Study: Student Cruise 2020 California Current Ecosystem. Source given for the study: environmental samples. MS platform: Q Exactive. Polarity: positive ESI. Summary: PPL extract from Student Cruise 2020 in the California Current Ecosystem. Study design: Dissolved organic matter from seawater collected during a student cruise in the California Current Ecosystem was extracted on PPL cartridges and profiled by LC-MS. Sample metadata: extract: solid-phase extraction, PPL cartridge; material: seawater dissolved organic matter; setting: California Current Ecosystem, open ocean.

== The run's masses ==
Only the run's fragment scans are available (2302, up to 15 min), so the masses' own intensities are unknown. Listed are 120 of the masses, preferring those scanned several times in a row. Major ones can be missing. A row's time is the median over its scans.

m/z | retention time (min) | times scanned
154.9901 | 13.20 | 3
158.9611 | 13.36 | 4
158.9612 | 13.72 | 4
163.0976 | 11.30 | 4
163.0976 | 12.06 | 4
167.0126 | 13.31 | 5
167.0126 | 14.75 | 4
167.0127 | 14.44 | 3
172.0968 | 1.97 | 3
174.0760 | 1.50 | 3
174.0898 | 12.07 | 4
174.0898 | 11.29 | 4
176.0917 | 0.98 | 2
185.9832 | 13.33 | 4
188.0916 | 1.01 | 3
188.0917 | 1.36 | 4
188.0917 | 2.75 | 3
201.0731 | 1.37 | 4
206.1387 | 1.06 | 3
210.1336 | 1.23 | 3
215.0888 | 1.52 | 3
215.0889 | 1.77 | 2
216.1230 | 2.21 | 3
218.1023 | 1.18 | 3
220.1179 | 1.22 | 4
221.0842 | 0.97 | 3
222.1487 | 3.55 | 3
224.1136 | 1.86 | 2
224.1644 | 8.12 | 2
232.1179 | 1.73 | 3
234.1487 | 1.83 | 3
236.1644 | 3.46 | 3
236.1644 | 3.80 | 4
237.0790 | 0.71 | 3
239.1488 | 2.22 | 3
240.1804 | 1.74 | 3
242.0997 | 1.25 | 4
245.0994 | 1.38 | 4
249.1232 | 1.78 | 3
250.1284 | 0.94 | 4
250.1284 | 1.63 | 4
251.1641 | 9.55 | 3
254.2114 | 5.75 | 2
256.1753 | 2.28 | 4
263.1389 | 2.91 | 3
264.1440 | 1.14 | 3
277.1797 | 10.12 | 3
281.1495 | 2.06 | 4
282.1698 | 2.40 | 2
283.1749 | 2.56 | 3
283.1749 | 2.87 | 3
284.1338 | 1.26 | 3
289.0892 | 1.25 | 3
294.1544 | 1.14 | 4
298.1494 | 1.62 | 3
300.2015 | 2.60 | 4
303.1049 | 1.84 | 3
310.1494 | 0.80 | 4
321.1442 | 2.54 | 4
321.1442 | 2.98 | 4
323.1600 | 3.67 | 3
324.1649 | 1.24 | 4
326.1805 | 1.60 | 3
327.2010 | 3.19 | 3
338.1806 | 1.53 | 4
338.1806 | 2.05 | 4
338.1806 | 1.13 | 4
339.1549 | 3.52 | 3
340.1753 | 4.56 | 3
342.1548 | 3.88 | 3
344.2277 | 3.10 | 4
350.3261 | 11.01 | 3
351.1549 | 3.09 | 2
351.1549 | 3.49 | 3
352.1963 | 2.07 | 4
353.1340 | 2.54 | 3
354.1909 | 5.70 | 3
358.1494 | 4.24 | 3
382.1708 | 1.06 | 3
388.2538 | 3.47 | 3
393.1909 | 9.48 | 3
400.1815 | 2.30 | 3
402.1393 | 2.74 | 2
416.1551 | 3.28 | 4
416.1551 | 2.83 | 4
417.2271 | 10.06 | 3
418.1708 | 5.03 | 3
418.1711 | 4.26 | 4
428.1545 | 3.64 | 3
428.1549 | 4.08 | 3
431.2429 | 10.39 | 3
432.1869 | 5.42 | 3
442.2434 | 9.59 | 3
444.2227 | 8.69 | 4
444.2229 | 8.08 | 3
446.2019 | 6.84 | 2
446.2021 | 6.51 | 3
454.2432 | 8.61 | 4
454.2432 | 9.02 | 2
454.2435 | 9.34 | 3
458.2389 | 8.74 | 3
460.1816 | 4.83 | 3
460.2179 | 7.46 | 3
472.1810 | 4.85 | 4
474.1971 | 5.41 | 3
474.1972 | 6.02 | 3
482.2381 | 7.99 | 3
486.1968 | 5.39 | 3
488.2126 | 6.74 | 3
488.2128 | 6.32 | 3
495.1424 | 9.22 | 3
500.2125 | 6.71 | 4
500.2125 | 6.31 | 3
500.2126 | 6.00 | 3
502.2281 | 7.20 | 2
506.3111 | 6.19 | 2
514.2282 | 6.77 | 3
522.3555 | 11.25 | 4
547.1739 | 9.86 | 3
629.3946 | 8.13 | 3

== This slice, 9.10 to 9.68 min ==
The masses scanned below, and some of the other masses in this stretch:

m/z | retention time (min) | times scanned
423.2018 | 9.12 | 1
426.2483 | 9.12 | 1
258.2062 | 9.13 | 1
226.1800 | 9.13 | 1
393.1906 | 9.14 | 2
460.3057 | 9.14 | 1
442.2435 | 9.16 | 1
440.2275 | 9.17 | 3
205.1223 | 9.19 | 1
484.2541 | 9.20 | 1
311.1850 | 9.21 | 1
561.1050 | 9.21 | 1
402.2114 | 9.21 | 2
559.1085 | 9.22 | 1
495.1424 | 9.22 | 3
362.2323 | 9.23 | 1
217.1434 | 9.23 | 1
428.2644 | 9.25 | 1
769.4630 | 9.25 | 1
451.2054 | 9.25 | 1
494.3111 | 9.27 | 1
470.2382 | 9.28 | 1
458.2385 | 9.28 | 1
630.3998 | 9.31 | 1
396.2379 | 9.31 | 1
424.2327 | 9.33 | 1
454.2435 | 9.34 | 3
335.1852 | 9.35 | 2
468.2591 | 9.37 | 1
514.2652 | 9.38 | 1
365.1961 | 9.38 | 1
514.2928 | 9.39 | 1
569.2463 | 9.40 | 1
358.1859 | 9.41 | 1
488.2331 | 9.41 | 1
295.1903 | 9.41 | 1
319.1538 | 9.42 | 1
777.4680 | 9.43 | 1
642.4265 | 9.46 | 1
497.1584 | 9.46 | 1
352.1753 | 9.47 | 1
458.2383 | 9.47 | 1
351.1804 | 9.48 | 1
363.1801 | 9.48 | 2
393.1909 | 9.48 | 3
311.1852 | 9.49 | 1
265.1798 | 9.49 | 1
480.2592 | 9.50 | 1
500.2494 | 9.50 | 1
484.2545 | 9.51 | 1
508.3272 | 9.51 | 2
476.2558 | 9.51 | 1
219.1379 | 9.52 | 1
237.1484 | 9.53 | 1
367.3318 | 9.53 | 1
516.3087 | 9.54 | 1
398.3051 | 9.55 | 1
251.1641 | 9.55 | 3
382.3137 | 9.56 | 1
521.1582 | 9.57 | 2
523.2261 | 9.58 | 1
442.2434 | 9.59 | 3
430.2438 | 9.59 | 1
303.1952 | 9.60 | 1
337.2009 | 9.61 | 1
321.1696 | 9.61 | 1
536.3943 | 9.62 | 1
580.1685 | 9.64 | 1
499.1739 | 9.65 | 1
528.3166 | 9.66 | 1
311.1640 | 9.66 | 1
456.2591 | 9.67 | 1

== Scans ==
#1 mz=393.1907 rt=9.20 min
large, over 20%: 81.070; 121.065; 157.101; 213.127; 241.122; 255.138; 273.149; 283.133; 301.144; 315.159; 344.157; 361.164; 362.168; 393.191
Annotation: Ion C21H29O7+, likely [M+H]+ of C21H28O7; structure open.
Peak formulas, by exact mass:
  393.191 = precursor
  315.159 = C19H23O4+
  301.144 = C18H21O4+
  283.133 = C18H19O3+
  273.149 = C17H21O3+
  255.138 = C17H19O2+
  241.122 = C16H17O2+
  213.127 = C15H17O+
  157.101 = C12H13+
  121.065 = C8H9O+
  81.070 = C6H9+

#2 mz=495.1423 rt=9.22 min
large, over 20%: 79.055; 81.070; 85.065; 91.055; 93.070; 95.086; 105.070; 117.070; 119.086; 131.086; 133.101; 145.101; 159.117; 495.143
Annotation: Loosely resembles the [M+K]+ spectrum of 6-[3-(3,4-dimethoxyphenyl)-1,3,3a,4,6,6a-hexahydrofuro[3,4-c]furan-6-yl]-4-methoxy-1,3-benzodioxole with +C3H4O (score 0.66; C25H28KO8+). Candidate ion formulas, none certain: C22H27N2O9S+, score 0.19. Fragments with one fitting formula: 159.117 C12H15+, 145.101 C11H13+, 133.101 C10H13+, 131.086 C10H11+, 119.086 C9H11+, 117.070 C9H9+, 105.070 C8H9+, 95.086 C7H11+, 93.070 C7H9+, 91.055 C7H7+, 85.065 C5H9O+, 81.070 C6H9+, 79.055 C6H7+.

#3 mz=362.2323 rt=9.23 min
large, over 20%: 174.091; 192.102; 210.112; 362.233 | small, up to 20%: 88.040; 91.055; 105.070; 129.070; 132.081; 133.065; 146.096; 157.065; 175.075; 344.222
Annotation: Ion C21H32NO4+, likely [M+H]+ of C21H31NO4; structure open.
Peak formulas, by exact mass:
  362.233 = precursor
  344.222 = C21H30NO3+
  210.112 = C11H16NO3+
  192.102 = C11H14NO2+
  175.075 = C11H11O2+
  174.091 = C11H12NO+
  133.065 = C9H9O+
  129.070 = C10H9+
  105.070 = C8H9+
  91.055 = C7H7+
  88.040 = C3H6NO2+

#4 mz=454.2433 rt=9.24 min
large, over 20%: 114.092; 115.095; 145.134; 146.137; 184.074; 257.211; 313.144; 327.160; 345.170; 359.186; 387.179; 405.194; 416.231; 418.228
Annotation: Composition C23H36NO8+; not identified further.

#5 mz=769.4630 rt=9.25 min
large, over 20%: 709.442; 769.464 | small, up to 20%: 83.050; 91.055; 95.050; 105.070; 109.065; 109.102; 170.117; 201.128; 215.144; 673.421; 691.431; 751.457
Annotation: Ion formula probably C43H65N2O10+.
Peak formulas, by exact mass:
  769.464 = precursor
  751.457 = C43H63N2O9+
  709.442 = C41H61N2O8+
  691.431 = C38H61NO10+•
  215.144 = C15H19O+
  201.128 = C14H17O+
  170.117 = C9H16NO2+
  109.102 = C8H13+
  109.065 = C7H9O+
  105.070 = C8H9+
  95.050 = C6H7O+
  91.055 = C7H7+
  83.050 = C5H7O+

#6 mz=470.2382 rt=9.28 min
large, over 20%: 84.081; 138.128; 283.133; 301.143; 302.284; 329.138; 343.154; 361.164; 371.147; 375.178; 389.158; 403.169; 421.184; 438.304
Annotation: Composition C23H36NO9+; not identified further. This scan alone may not settle the call.

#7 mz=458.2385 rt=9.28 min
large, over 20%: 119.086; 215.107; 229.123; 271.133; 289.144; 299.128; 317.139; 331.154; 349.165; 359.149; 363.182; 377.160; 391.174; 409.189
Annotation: Ion C22H36NO9+, likely [M+NH4]+ of C22H32O9; structure open.
Peak formulas, by exact mass:
  377.160 = C20H25O7+
  363.182 = C20H27O6+
  359.149 = C20H23O6+
  349.165 = C19H25O6+
  331.154 = C19H23O5+
  229.123 = C15H17O2+
  215.107 = C14H15O2+
  119.086 = C9H11+

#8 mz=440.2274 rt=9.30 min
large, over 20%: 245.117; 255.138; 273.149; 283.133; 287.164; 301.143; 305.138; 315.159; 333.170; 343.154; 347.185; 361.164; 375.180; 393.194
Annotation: Ion C22H34NO8+, likely [M+NH4]+ of C22H30O8; structure open.
Peak formulas, by exact mass:
  375.180 = C21H27O6+
  361.164 = C20H25O6+
  347.185 = C20H27O5+
  343.154 = C20H23O5+
  333.170 = C19H25O5+
  315.159 = C19H23O4+
  305.138 = C17H21O5+
  287.164 = C18H23O3+
  273.149 = C17H21O3+
  245.117 = C15H17O3+

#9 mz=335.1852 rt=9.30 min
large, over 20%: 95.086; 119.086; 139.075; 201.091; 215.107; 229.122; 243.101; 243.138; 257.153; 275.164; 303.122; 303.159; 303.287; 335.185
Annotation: Ion formula probably C19H27O5+.
Peak formulas, by exact mass:
  335.185 = precursor
  243.138 = C16H19O2+
  229.122 = C15H17O2+
  215.107 = C14H15O2+
  201.091 = C13H13O2+
  139.075 = C8H11O2+
  119.086 = C9H11+
  95.086 = C7H11+

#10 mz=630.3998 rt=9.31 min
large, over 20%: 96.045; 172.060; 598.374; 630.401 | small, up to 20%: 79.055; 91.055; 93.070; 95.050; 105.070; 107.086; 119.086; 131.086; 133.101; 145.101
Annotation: Ion formula probably C36H56NO8+.
Peak formulas, by exact mass:
  630.401 = precursor
  598.374 = C35H52NO7+
  172.060 = C7H10NO4+
  145.101 = C11H13+
  133.101 = C10H13+
  131.086 = C10H11+
  119.086 = C9H11+
  107.086 = C8H11+
  105.070 = C8H9+
  96.045 = C5H6NO+
  95.050 = C6H7O+
  93.070 = C7H9+
  91.055 = C7H7+
  79.055 = C6H7+

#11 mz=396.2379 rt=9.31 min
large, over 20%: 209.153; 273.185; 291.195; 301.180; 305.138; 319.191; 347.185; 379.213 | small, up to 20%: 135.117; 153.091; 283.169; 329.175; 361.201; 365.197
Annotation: Ion C21H34NO6+, likely [M+NH4]+ of C21H30O6; structure open.
Peak formulas, by exact mass:
  379.213 = C21H31O6+
  365.197 = C20H29O6+
  361.201 = C21H29O5+
  347.185 = C20H27O5+
  329.175 = C20H25O4+
  319.191 = C19H27O4+
  301.180 = C19H25O3+
  283.169 = C19H23O2+
  273.185 = C18H25O2+
  209.153 = C13H21O2+
  153.091 = C9H13O2+
  135.117 = C10H15+

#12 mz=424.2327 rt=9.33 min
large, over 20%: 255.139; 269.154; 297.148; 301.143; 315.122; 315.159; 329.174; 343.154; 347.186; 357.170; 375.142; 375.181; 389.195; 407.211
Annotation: Ion C22H34NO7+, likely [M+NH4]+ of C22H30O7; structure open.
Peak formulas, by exact mass:
  375.181 = C21H27O6+
  357.170 = C21H25O5+
  347.186 = C20H27O5+
  343.154 = C20H23O5+
  315.159 = C19H23O4+
  297.148 = C19H21O3+

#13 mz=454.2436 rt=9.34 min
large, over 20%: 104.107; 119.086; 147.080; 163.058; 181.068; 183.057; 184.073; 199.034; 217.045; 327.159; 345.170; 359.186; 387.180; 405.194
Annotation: Fragments with one fitting formula: 147.080 C10H11O+, 119.086 C9H11+, 104.107 C5H14NO+.

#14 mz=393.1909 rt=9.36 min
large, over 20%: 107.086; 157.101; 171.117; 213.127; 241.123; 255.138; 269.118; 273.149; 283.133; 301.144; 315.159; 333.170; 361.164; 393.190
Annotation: Ion C21H29O7+, likely [M+H]+ of C21H28O7; structure open.
Peak formulas, by exact mass:
  393.190 = precursor
  361.164 = C20H25O6+
  333.170 = C19H25O5+
  315.159 = C19H23O4+
  301.144 = C18H21O4+
  283.133 = C18H19O3+
  273.149 = C17H21O3+
  241.123 = C16H17O2+
  213.127 = C15H17O+
  171.117 = C13H15+
  157.101 = C12H13+
  107.086 = C8H11+

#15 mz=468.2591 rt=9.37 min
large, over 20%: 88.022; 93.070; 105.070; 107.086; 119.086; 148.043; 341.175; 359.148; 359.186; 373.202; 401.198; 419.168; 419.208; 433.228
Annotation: Composition C24H38NO8+; not identified further.
Peak formulas, by exact mass:
  419.208 = C23H31O7+
  401.198 = C23H29O6+
  373.202 = C22H29O5+
  359.186 = C21H27O5+
  341.175 = C21H25O4+
  119.086 = C9H11+
  107.086 = C8H11+
  105.070 = C8H9+
  93.070 = C7H9+

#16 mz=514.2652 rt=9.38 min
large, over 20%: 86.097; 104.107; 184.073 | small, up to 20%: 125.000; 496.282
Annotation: Fragments with one fitting formula: 104.107 C5H14NO+, 86.097 C5H12N+.

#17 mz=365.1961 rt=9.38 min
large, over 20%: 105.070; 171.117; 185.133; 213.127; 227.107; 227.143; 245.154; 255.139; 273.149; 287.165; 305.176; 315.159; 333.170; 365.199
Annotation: Composition C20H29O6+; not identified further.
Peak formulas, by exact mass:
  365.199 = precursor
  333.170 = C19H25O5+
  315.159 = C19H23O4+
  305.176 = C18H25O4+
  287.165 = C18H23O3+
  273.149 = C17H21O3+
  255.139 = C17H19O2+
  245.154 = C16H21O2+
  227.143 = C16H19O+
  213.127 = C15H17O+
  185.133 = C14H17+
  171.117 = C13H15+
  105.070 = C8H9+

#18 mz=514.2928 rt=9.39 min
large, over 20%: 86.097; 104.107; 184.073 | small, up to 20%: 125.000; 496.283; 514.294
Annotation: lysophosphatidylcholine; LPC 18:5; C26H44NO7P; [M+H]+.
Peak formulas, by exact mass:
  514.294 = precursor
  496.283 = C26H43NO6P+
  184.073 = C5H15NO4P+
  125.000 = C2H6O4P+
  104.107 = C5H14NO+
  86.097 = C5H12N+

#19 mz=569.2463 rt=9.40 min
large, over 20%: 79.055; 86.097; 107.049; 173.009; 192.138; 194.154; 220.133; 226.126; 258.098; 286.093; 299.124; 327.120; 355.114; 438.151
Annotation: Ion C26H41N4O6S2+, likely [M+H]+ of C26H40N4O6S2; structure open.
Peak formulas, by exact mass:
  438.151 = C20H28N3O4S2+
  299.124 = C13H19N2O6+
  286.093 = C11H18N4OS2+•
  226.126 = C12H20NOS+
  220.133 = C13H18NO2+
  194.154 = C12H20NO+
  192.138 = C12H18NO+
  107.049 = C7H7O+
  86.097 = C5H12N+
  79.055 = C6H7+

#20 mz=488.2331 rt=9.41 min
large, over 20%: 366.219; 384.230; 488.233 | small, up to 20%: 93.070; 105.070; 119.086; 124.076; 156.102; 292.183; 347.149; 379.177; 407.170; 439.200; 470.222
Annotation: Candidate ion formulas, none certain: C23H40NO6P2+, score 0.56. The first would be C23H39NO6P2 as [M+H]+. Assuming C23H40NO6P2+: fragment formulas: 470.222 C23H38NO5P2+, 366.219 C20H33NO3P+, 156.102 C8H14NO2+, 124.076 C7H10NO+, 119.086 C9H11+, 105.070 C8H9+, 93.070 C7H9+.

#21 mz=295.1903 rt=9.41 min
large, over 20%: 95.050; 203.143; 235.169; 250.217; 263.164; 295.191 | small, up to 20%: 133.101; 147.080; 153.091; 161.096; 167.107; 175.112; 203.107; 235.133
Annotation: Composition C17H27O4+; not identified further.
Peak formulas, by exact mass:
  295.191 = precursor
  263.164 = C16H23O3+
  235.169 = C15H23O2+
  235.133 = C14H19O3+
  203.143 = C14H19O+
  175.112 = C12H15O+
  167.107 = C10H15O2+
  161.096 = C11H13O+
  153.091 = C9H13O2+
  147.080 = C10H11O+
  133.101 = C10H13+
  95.050 = C6H7O+

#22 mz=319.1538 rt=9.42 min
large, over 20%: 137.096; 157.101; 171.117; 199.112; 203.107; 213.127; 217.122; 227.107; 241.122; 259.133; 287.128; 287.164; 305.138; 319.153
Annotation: Composition C18H23O5+; not identified further.
Peak formulas, by exact mass:
  319.153 = precursor
  287.128 = C17H19O4+
  259.133 = C16H19O3+
  227.107 = C15H15O2+
  217.122 = C14H17O2+
  213.127 = C15H17O+
  203.107 = C13H15O2+
  199.112 = C14H15O+
  171.117 = C13H15+
  157.101 = C12H13+
  137.096 = C9H13O+

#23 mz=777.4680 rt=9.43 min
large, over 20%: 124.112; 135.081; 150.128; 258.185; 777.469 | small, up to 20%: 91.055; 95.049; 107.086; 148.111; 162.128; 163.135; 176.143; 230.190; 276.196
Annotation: Fragments with one fitting formula: 162.128 C11H16N+, 150.128 C10H16N+, 135.081 C9H11O+, 124.112 C8H14N+, 107.086 C8H11+, 95.049 C6H7O+, 91.055 C7H7+.

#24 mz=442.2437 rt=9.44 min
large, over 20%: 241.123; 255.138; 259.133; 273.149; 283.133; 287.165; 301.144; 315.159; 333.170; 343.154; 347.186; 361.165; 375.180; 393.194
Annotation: Ion C22H36NO8+, likely [M+NH4]+ of C22H32O8; structure open.

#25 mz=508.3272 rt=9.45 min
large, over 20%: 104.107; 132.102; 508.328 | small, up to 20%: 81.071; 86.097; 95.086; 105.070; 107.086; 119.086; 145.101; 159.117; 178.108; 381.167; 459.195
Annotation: Tentatively CCC=CCC=CCC=CCC=CCC=CCC(=O)OCC(O)COC(OCC[N+](C)(C)C)C(=O)[O-] or a related isomer (C28H45NO7, [M+H]+).
Peak formulas, by exact mass:
  508.328 = precursor
  178.108 = C7H16NO4+
  132.102 = C6H14NO2+
  119.086 = C9H11+
  107.086 = C8H11+
  104.107 = C5H14NO+
  95.086 = C7H11+
  86.097 = C5H12N+

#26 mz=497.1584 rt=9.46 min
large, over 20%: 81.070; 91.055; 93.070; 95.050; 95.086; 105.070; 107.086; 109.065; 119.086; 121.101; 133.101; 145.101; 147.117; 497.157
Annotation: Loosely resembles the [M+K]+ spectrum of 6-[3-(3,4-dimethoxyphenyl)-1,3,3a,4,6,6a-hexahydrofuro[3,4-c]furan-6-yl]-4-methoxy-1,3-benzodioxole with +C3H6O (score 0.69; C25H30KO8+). Candidate ion formulas, none certain: C22H29N2O9S+, score 0.46; C30H25O7+, score 0.36. Fragments with one fitting formula: 147.117 C11H15+, 145.101 C11H13+, 133.101 C10H13+, 121.101 C9H13+, 119.086 C9H11+, 109.065 C7H9O+, 107.086 C8H11+, 105.070 C8H9+, 95.086 C7H11+, 95.050 C6H7O+, 93.070 C7H9+, 91.055 C7H7+, 81.070 C6H9+.

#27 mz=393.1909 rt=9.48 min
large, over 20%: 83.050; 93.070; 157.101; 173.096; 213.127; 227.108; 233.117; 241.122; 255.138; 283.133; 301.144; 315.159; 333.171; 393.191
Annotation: Ion C21H29O7+, likely [M+H]+ of C21H28O7; structure open.
Peak formulas, by exact mass:
  393.191 = precursor
  333.171 = C19H25O5+
  315.159 = C19H23O4+
  301.144 = C18H21O4+
  283.133 = C18H19O3+
  255.138 = C17H19O2+
  241.122 = C16H17O2+
  227.108 = C15H15O2+
  213.127 = C15H17O+
  173.096 = C12H13O+
  157.101 = C12H13+
  93.070 = C7H9+
  83.050 = C5H7O+

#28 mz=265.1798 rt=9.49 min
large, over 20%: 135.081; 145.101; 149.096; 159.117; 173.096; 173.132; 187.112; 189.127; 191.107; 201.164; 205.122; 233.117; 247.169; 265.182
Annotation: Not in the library, but it fragments like parthenolide (C=C1C(=O)OC2C1CCC(C)=CCCC1(C)OC21) offset by +16.0313 = +CH4. Likely C16H24O3, observed as [M+H]+. The formula is firmer than the structure.
Peak formulas, by exact mass:
  265.182 = precursor
  247.169 = C16H23O2+
  205.122 = C13H17O2+
  201.164 = C15H21+
  191.107 = C12H15O2+
  189.127 = C13H17O+
  187.112 = C13H15O+
  173.132 = C13H17+
  159.117 = C12H15+
  149.096 = C10H13O+
  145.101 = C11H13+

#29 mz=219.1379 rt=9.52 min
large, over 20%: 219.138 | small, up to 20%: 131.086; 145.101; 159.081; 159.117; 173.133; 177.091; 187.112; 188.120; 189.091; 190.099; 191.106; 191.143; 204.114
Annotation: Composition C14H19O2+; not identified further.
Peak formulas, by exact mass:
  219.138 = precursor
  204.114 = C13H16O2+•
  191.143 = C13H19O+
  191.106 = C12H15O2+
  190.099 = C12H14O2+•
  188.120 = C13H16O+•
  187.112 = C13H15O+
  177.091 = C11H13O2+
  173.133 = C13H17+
  159.117 = C12H15+
  159.081 = C11H11O+
  145.101 = C11H13+
  131.086 = C10H11+

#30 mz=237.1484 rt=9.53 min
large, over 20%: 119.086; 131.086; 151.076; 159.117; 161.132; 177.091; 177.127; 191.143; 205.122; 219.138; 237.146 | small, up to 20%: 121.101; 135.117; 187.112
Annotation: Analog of Methyl jasmonate (CCC=CCC1C(=O)CCC1CC(=O)OC); mass difference +12.0000, +C. Formula C14H20O3, [M+H]+. The scaffold is a hypothesis.
Peak formulas, by exact mass:
  237.146 = precursor
  219.138 = C14H19O2+
  205.122 = C13H17O2+
  187.112 = C13H15O+
  177.127 = C12H17O+
  177.091 = C11H13O2+
  161.132 = C12H17+
  159.117 = C12H15+
  151.076 = C9H11O2+
  135.117 = C10H15+
  131.086 = C10H11+
  121.101 = C9H13+
  119.086 = C9H11+

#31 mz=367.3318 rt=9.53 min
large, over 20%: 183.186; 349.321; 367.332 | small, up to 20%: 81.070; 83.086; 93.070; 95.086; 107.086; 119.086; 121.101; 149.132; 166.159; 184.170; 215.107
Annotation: Composition C22H43N2O2+; not identified further.
Peak formulas, by exact mass:
  367.332 = precursor
  349.321 = C22H41N2O+
  184.170 = C11H22NO+
  183.186 = C11H23N2+
  166.159 = C11H20N+
  149.132 = C11H17+
  107.086 = C8H11+

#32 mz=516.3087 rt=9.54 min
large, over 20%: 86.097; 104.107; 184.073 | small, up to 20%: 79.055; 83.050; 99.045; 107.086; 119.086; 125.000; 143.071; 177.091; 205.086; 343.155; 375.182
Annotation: LPC 18:4, C26H46NO7P, [M+H]+; lysophosphatidylcholine by its class-specific fragments.
Peak formulas, by exact mass:
  205.086 = C12H13O3+
  184.073 = C5H15NO4P+
  177.091 = C11H13O2+
  143.071 = C7H11O3+
  125.000 = C2H6O4P+
  119.086 = C9H11+
  107.086 = C8H11+
  104.107 = C5H14NO+
  99.045 = C5H7O2+
  86.097 = C5H12N+
  83.050 = C5H7O+
  79.055 = C6H7+

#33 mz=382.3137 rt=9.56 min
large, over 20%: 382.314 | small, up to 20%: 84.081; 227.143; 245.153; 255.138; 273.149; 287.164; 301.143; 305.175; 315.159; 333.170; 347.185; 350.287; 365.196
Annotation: Fragments with one fitting formula: 84.081 C5H10N+.

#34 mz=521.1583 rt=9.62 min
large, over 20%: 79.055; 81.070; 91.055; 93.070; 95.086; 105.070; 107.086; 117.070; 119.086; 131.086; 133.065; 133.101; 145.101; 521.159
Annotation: Candidate ion formulas, none certain: C24H29N2O9S+, score 0.18. Fragments with one fitting formula: 145.101 C11H13+, 133.101 C10H13+, 131.086 C10H11+, 119.086 C9H11+, 117.070 C9H9+, 107.086 C8H11+, 105.070 C8H9+, 95.086 C7H11+, 93.070 C7H9+, 91.055 C7H7+, 81.070 C6H9+, 79.055 C6H7+.

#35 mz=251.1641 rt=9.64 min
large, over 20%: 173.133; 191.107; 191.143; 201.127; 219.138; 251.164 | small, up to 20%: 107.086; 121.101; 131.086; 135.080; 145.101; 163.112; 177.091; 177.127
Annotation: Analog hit: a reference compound | CC(C(=O)O)=C1CCC2(C)CCC(=O)C(C)C2C1=O | [M+H]+ | delta -13.9793 | +H2 -O. That gives C15H22O3 ([M+H]+). Reads as a carbonyl reduced to CH2. The formula is firmer than the structure.
Peak formulas, by exact mass:
  251.164 = precursor
  219.138 = C14H19O2+
  201.127 = C14H17O+
  191.143 = C13H19O+
  191.107 = C12H15O2+
  177.127 = C12H17O+
  177.091 = C11H13O2+
  173.133 = C13H17+
  163.112 = C11H15O+
  145.101 = C11H13+
  135.080 = C9H11O+
  131.086 = C10H11+
  121.101 = C9H13+
  107.086 = C8H11+

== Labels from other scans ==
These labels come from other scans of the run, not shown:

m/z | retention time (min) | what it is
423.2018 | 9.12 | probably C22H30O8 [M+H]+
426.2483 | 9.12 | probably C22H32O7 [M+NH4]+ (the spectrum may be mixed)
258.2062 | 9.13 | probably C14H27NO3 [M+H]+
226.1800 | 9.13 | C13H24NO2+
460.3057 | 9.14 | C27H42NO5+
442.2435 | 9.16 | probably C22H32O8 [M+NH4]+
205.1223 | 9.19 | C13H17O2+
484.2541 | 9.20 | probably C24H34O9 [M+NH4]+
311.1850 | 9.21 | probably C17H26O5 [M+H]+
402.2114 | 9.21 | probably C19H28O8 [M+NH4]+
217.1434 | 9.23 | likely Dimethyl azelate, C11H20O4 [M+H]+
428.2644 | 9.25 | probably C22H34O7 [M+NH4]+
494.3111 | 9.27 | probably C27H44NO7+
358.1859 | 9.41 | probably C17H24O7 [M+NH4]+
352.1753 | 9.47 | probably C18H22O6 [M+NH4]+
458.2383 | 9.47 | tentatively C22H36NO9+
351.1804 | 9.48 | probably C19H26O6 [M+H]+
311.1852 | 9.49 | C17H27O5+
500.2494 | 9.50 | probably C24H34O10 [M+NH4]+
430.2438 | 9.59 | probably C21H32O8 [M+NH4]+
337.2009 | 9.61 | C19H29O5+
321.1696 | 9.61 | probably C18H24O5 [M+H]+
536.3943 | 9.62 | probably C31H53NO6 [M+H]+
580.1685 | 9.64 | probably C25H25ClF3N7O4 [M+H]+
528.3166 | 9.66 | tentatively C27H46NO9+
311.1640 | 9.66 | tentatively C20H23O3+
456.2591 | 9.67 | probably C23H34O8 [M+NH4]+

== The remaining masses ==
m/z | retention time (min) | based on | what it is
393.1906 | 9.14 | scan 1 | probably C21H28O7 [M+H]+
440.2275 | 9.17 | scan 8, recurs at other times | probably C22H30O8 [M+NH4]+ (perhaps background, or a peak's tail)
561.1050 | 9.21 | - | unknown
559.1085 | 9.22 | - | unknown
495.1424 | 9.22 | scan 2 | unknown
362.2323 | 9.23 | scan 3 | probably C21H31NO4 [M+H]+
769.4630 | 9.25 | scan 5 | tentatively C43H65N2O10+
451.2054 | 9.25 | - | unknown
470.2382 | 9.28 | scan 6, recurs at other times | probably C23H36NO9+ (perhaps background, or a peak's tail)
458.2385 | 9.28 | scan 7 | probably C22H32O9 [M+NH4]+
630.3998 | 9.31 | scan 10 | tentatively C36H56NO8+
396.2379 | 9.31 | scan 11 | probably C21H30O6 [M+NH4]+
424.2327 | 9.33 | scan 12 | probably C22H30O7 [M+NH4]+
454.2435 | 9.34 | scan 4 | probably C23H36NO8+
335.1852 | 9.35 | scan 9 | tentatively C19H27O5+
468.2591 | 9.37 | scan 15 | C24H38NO8+
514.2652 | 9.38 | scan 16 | unknown
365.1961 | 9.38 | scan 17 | C20H29O6+
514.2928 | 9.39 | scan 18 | LPC 18:5, C26H44NO7P [M+H]+
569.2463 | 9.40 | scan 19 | probably C26H40N4O6S2 [M+H]+
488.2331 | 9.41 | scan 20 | unknown
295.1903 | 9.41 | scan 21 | C17H27O4+
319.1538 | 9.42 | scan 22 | C18H23O5+
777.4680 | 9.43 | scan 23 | unknown
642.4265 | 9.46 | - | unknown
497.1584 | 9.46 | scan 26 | unknown
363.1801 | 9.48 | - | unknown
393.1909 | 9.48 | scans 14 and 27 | probably C21H28O7 [M+H]+
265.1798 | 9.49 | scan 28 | probably C16H24O3 [M+H]+
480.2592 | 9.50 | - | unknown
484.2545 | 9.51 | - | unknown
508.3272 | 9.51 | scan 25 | tentatively CCC=CCC=CCC=CCC=CCC=CCC(=O)OCC(O)COC(OCC[N+](C)(C)C)C(=O)[O-] or an isomer, C28H45NO7 [M+H]+
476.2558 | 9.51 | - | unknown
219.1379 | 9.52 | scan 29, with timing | probably [M+H-H2O]+ of the molecule that gives 237.1484 (C14H20O3)
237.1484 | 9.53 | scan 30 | probably C14H20O3 [M+H]+
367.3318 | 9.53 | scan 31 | C22H43N2O2+
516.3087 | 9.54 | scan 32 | LPC 18:4, C26H46NO7P [M+H]+
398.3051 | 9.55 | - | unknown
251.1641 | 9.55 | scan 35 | probably C15H22O3 [M+H]+
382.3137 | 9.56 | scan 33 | unknown
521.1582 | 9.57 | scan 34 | unknown
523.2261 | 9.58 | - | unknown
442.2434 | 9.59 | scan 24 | probably C22H32O8 [M+NH4]+
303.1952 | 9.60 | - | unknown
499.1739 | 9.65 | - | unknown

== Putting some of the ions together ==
- At 9.53 min, 2 masses probably come from one molecule, C14H20O3: 237.1484 [M+H]+ and 219.1379 [M+H-H2O]+.